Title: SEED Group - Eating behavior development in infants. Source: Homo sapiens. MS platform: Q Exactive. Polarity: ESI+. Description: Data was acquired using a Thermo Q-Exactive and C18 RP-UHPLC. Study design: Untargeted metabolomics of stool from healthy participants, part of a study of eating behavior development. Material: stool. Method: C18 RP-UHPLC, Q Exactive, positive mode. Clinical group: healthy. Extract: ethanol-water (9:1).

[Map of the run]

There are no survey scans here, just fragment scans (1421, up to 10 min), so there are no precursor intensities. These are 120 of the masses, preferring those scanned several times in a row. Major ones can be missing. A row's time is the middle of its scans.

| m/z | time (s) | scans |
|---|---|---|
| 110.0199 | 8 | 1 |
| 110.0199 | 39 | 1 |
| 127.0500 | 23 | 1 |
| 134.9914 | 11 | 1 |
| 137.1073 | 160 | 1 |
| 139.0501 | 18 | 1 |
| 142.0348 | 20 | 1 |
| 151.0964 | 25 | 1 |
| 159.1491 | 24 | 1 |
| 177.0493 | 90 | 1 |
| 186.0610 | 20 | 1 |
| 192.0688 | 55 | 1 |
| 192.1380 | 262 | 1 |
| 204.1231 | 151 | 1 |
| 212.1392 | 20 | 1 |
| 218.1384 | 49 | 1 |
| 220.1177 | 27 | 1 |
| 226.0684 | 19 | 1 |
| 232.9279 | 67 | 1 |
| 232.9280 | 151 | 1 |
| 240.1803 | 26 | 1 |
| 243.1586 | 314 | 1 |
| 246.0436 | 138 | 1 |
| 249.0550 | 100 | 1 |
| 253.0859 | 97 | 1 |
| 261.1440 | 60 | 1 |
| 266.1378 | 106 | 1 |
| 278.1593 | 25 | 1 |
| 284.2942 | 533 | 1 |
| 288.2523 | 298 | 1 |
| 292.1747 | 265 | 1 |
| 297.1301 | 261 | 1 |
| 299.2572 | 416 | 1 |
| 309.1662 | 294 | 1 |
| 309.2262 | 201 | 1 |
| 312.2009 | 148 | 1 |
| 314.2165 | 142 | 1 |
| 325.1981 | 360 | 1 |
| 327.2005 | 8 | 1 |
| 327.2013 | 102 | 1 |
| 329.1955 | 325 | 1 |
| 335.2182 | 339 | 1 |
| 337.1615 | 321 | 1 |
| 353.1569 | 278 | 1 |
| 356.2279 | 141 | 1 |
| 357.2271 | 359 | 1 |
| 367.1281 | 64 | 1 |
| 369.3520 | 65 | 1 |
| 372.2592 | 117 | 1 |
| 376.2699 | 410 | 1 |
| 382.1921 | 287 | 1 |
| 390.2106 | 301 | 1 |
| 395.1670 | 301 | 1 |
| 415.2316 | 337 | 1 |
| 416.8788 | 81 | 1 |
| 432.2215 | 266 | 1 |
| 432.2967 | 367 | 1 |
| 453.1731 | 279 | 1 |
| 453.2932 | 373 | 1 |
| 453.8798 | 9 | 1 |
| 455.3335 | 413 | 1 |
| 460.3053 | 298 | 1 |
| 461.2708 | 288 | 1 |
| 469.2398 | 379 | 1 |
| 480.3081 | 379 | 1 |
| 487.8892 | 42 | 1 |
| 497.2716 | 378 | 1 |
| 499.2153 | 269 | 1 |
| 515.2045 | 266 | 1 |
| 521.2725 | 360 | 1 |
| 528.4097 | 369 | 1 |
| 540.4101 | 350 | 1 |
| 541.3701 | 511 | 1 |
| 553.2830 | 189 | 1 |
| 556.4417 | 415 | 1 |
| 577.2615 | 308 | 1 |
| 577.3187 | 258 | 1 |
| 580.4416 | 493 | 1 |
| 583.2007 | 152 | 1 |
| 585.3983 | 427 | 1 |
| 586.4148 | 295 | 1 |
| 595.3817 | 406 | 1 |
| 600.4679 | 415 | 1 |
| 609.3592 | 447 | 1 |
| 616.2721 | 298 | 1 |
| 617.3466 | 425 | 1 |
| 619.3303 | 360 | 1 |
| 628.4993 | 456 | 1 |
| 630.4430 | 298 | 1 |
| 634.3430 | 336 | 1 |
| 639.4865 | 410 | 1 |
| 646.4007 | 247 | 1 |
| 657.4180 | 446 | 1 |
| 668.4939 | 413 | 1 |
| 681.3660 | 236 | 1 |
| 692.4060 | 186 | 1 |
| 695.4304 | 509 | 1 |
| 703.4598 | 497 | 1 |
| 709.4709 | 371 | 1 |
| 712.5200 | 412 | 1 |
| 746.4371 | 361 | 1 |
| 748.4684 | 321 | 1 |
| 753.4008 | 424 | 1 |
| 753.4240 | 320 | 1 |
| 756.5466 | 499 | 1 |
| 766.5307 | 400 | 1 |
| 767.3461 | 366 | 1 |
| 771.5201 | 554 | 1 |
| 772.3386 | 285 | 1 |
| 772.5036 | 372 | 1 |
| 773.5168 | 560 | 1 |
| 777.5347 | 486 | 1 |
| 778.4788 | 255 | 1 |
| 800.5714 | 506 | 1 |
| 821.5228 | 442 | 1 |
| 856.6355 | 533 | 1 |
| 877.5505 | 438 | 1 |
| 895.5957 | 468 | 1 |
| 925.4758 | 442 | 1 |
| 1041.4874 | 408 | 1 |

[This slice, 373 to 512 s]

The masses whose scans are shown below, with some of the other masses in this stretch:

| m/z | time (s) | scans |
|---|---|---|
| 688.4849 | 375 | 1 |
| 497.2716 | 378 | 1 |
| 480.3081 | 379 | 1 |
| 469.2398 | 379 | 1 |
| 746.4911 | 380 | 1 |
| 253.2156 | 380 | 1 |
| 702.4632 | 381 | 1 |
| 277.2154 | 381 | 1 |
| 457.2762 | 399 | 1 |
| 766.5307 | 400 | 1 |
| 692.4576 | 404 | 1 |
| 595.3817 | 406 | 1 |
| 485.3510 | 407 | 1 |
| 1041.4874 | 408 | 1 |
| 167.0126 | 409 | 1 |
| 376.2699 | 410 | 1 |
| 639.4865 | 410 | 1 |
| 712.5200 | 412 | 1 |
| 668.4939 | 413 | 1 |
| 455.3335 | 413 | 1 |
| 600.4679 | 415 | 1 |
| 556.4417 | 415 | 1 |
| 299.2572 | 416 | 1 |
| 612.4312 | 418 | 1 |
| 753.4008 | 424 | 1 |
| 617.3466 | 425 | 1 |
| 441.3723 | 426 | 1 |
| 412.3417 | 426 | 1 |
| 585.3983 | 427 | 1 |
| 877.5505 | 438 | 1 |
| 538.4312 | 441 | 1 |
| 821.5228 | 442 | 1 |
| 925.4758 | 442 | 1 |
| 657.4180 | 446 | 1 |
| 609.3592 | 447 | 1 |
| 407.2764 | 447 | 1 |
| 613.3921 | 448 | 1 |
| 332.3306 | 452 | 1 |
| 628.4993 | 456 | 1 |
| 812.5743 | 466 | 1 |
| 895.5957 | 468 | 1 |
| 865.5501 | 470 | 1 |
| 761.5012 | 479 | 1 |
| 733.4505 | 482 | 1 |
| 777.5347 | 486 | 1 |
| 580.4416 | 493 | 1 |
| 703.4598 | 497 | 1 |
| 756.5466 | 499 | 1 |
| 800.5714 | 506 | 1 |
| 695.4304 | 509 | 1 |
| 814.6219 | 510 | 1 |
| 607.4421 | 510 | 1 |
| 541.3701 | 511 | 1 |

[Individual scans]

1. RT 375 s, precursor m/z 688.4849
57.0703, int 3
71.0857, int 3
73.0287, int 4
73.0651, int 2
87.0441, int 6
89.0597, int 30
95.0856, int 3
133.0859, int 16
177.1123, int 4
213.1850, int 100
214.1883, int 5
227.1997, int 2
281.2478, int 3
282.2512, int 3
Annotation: Assigned ions: 213.1850 C13H25O2+, 89.0597 C4H9O2+. C33H70NO13+; most likely C33H66O13 as [M+NH4]+. No structure assigned.
Ranked candidates for C33H66O13 [M+NH4]+:
- CCCCCCCCCCC(=O)OCCOCCOCCOCCOCCOCCOCCOCCOCCOCCOCCO (in silico) (0.19)
- something else (0.81)

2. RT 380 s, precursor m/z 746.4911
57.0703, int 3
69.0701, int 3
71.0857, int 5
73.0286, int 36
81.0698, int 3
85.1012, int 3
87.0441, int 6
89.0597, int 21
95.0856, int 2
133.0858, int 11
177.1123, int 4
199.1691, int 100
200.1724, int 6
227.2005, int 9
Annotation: Low-mass fragments fit 89.0597 C4H9O2+, 87.0441 C4H7O2+, 73.0286 C3H5O2+. Formula: undetermined. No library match.

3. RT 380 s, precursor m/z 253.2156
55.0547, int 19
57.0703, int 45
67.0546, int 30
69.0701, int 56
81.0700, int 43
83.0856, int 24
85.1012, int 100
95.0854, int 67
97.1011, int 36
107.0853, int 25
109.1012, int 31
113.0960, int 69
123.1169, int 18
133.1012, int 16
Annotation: Assigned ions: 113.0960 C7H13O+, 85.1012 C6H13+. Ion formula C16H29O2+; adduct and structure open.

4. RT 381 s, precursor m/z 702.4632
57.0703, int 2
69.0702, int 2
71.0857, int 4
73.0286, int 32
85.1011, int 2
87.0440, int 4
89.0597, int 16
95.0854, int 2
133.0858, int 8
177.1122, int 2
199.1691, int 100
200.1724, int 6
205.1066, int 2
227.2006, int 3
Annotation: Candidate ion formulas, none certain: C33H68NO14+ 0.74. The first would be C33H64O14 as [M+NH4]+. If C33H68NO14+: assigned product ions: 199.1691 C12H23O2+, 89.0597 C4H9O2+, 87.0440 C4H7O2+, 73.0286 C3H5O2+. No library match.

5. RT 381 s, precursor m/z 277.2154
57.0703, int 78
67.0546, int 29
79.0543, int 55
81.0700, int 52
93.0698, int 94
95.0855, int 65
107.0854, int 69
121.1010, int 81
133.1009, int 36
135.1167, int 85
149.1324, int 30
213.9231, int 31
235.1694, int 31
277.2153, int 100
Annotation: C18H30O3, seen as [M+H-H2O]+: FA 18:3;O.

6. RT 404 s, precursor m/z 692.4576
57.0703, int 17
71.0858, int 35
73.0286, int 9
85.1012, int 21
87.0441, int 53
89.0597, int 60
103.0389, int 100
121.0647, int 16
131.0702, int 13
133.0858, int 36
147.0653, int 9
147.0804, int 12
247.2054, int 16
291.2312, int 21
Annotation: [M+NH4]+ of C35H62O12; a weak lead is CCCCCCCCCc1ccc(OCCOCCOCCOCCOCCOCCOCCOCCOCCOCC(=O)O)cc1 or something close to it.
Ranked candidates for C35H62O12 [M+NH4]+:
- CCCCCCCCCc1ccc(OCCOCCOCCOCCOCCOCCOCCOCCOCCOCC(=O)O)cc1 (0.42)
- CCC(C)CCC(CC)c1ccc(OCCOCCOCCOCCOCCOCCOCCOCCOCCOCC(=O)O)cc1 (0.06)
- something else (0.52)

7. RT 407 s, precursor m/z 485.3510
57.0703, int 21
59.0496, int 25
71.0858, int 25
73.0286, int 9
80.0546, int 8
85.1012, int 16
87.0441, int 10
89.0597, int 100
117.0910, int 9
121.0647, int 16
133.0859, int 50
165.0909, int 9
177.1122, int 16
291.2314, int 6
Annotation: Low-mass fragments fit 121.0647 C8H9O+, 89.0597 C4H9O2+, 71.0858 C5H11+, 59.0496 C3H7O+, 57.0703 C4H9+. Formula: undetermined. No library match.

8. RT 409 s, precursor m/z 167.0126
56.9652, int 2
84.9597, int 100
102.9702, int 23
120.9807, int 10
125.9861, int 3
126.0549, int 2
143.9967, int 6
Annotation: Probably not a sample metabolite as such: calcium adduct ion, CaC5H7N2O2+.

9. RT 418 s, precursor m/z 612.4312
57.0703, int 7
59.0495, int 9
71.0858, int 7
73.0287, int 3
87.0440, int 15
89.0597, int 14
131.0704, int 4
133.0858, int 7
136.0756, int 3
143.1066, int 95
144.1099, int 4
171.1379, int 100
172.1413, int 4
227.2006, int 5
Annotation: C30H62NO11+; most likely C30H58O11 as [M+NH4]+. No structure assigned. Class: Fatty Acyls.
Ranked candidates for C30H58O11 [M+NH4]+:
- CCCCCC(=O)OCCOCCOCCOCCOCCOCCOCCOCCOC(=O)C(CC)CCCC (0.23)
- CCCCCCCC(=O)OCCOCCOCCOCCOCCOCCOCCOCCOC(=O)CCCCC (0.20)
- something else (0.57)

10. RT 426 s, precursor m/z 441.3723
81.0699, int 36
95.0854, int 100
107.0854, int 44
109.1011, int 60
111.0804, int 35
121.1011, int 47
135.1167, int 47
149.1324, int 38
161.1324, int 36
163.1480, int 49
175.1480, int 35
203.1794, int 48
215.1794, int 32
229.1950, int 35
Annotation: Ion formula C30H49O2+; adduct and structure open.

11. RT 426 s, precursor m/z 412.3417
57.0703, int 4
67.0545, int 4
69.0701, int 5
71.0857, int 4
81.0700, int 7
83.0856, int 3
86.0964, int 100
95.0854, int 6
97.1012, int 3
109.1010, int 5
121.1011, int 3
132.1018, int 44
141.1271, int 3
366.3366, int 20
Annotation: Assigned ions: 366.3366 C23H44NO2+, 132.1018 C6H14NO2+, 86.0964 C5H12N+. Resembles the [M+H]+ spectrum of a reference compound (CCCCCCCCCCCCCCC(=O)NC(CC(C)C)C(=O)O, m/z 356.3159); the precursor differs by +C3H4O. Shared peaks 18, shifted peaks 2. Ion C24H46NO4+, neutral C24H45NO4.

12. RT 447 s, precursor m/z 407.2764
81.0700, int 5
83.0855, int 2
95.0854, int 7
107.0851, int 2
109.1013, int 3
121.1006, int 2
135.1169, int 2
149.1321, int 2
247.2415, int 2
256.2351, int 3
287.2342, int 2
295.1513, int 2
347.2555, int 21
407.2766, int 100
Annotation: C22H40NaO5+; most likely C22H40O5 as [M+Na]+. No structure assigned.

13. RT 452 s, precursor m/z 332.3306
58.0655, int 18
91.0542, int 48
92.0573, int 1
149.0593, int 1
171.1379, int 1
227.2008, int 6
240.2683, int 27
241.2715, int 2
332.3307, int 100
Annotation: Peaks explained: 240.2683 C16H34N+, 91.0542 C7H7+, 58.0655 C3H8N+. Ion formula C23H42N+; adduct and structure open.

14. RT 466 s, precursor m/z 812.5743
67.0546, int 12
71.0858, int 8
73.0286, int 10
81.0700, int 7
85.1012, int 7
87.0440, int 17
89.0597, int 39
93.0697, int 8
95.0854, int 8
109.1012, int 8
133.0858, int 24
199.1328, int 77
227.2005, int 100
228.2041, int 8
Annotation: Fragments: 227.2005 C14H27O2+, 199.1328 C11H19O3+. C41H82NO14+; most likely C41H78O14 as [M+NH4]+. No structure assigned.

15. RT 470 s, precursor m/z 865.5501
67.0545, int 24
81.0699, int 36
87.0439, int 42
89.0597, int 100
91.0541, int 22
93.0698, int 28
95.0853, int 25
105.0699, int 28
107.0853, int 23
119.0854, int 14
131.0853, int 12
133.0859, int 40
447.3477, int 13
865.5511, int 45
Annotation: C42H82NaO16+; most likely C42H82O16 as [M+Na]+. No structure assigned. Class: Carboxylic acids and derivatives. Another ion of the same compound would help confirm this.

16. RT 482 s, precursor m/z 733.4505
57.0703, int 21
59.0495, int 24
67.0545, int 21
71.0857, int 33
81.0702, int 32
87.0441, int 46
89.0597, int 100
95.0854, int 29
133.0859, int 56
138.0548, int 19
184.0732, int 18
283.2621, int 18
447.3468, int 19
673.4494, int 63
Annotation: Low-mass fragments fit 95.0854 C7H11+, 89.0597 C4H9O2+, 87.0441 C4H7O2+, 81.0702 C6H9+, 71.0857 C5H11+. Candidate ion formulas, none certain: C39H66NaO11+ 0.08. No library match.

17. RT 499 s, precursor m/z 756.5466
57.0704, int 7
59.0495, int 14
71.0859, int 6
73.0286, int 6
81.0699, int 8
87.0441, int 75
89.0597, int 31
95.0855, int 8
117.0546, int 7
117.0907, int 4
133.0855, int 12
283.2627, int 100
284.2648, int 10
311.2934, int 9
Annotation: Peaks explained: 283.2627 C18H35O2+, 89.0597 C4H9O2+, 87.0441 C4H7O2+, 59.0495 C3H7O+. C38H78NO13+; most likely C38H74O13 as [M+NH4]+. No structure assigned.
Ranked candidates for C38H74O13 [M+NH4]+:
- CCCCCCCCCCCCCCCC(=O)OCCOCCOCCOCCOCCOCCOCCOCCOCCOCCC(=O)OC (0.43)
- CCCCCCCCCCCCCCCC(=O)OCCOCCOCCOCCOCCOCCOCCOCCOCCOCCOC(C)=O (0.12)
- something else (0.45)

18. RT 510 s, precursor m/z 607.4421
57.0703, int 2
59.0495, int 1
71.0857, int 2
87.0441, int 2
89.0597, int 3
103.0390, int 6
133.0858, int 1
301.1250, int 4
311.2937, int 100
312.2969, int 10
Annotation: Ion formula C32H63O10+; adduct and structure open.

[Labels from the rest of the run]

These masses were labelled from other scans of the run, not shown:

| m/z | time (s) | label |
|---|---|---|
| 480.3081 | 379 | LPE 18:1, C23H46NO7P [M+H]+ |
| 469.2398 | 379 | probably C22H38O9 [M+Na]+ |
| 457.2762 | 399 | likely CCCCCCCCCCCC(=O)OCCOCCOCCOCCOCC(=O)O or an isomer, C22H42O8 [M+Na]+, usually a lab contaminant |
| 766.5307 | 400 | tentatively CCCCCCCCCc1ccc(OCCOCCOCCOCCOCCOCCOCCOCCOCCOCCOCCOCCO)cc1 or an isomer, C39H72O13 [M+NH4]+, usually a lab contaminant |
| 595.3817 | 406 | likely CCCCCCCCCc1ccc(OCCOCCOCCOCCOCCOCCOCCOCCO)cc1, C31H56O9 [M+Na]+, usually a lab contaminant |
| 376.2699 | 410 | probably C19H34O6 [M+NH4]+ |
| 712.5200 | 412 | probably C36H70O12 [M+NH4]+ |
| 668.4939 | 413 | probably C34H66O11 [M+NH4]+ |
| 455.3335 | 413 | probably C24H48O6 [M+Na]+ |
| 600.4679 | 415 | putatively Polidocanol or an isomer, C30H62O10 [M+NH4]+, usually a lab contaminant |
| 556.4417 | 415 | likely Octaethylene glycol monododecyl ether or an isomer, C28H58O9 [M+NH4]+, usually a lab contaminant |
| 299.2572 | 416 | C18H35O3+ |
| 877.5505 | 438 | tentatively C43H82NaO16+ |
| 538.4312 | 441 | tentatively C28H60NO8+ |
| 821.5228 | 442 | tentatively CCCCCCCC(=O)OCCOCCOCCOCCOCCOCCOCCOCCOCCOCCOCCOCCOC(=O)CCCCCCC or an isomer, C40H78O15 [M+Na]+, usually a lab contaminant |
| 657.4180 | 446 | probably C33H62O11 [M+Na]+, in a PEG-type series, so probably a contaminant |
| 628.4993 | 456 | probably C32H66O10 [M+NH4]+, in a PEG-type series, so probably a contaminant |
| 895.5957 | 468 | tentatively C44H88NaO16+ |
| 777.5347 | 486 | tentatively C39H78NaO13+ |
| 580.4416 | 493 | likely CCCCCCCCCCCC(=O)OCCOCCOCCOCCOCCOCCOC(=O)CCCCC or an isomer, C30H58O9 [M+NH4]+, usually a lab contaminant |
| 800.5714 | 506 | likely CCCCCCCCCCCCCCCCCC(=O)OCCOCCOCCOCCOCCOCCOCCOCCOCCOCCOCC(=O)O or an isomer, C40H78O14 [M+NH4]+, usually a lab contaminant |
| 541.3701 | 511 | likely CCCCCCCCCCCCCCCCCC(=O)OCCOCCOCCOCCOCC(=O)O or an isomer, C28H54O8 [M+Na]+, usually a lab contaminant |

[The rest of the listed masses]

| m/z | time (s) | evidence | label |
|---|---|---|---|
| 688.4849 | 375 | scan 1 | probably C33H66O13 [M+NH4]+ |
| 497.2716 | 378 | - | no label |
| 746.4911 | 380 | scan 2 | no label |
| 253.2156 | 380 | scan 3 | C16H29O2+ |
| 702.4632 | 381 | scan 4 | no label |
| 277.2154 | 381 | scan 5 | putatively FA 18:3;O, C18H30O3 [M+H-H2O]+ |
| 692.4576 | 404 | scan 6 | tentatively CCCCCCCCCc1ccc(OCCOCCOCCOCCOCCOCCOCCOCCOCCOCC(=O)O)cc1 or an isomer, C35H62O12 [M+NH4]+, usually a lab contaminant |
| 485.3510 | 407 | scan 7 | no label |
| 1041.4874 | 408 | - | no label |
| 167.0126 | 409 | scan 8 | probably a calcium adduct ion |
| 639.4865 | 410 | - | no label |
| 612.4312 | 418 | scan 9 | probably C30H58O11 [M+NH4]+ |
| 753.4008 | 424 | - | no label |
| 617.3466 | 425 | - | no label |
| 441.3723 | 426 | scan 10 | C30H49O2+ |
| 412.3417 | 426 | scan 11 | probably C24H45NO4 [M+H]+ |
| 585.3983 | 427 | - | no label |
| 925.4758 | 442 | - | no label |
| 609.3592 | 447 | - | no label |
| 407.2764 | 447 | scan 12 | probably C22H40O5 [M+Na]+ |
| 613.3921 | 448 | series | likely an ethoxylated polymer, one of a series with steps of C2H4O |
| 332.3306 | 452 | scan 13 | C23H42N+ |
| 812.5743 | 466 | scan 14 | probably C41H78O14 [M+NH4]+ |
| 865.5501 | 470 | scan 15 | probably C42H82O16 [M+Na]+ |
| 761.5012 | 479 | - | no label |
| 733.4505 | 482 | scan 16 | no label |
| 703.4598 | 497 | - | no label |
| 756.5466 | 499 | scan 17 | probably C38H74O13 [M+NH4]+ |
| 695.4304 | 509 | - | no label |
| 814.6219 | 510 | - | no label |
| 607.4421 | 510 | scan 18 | C32H63O10+ |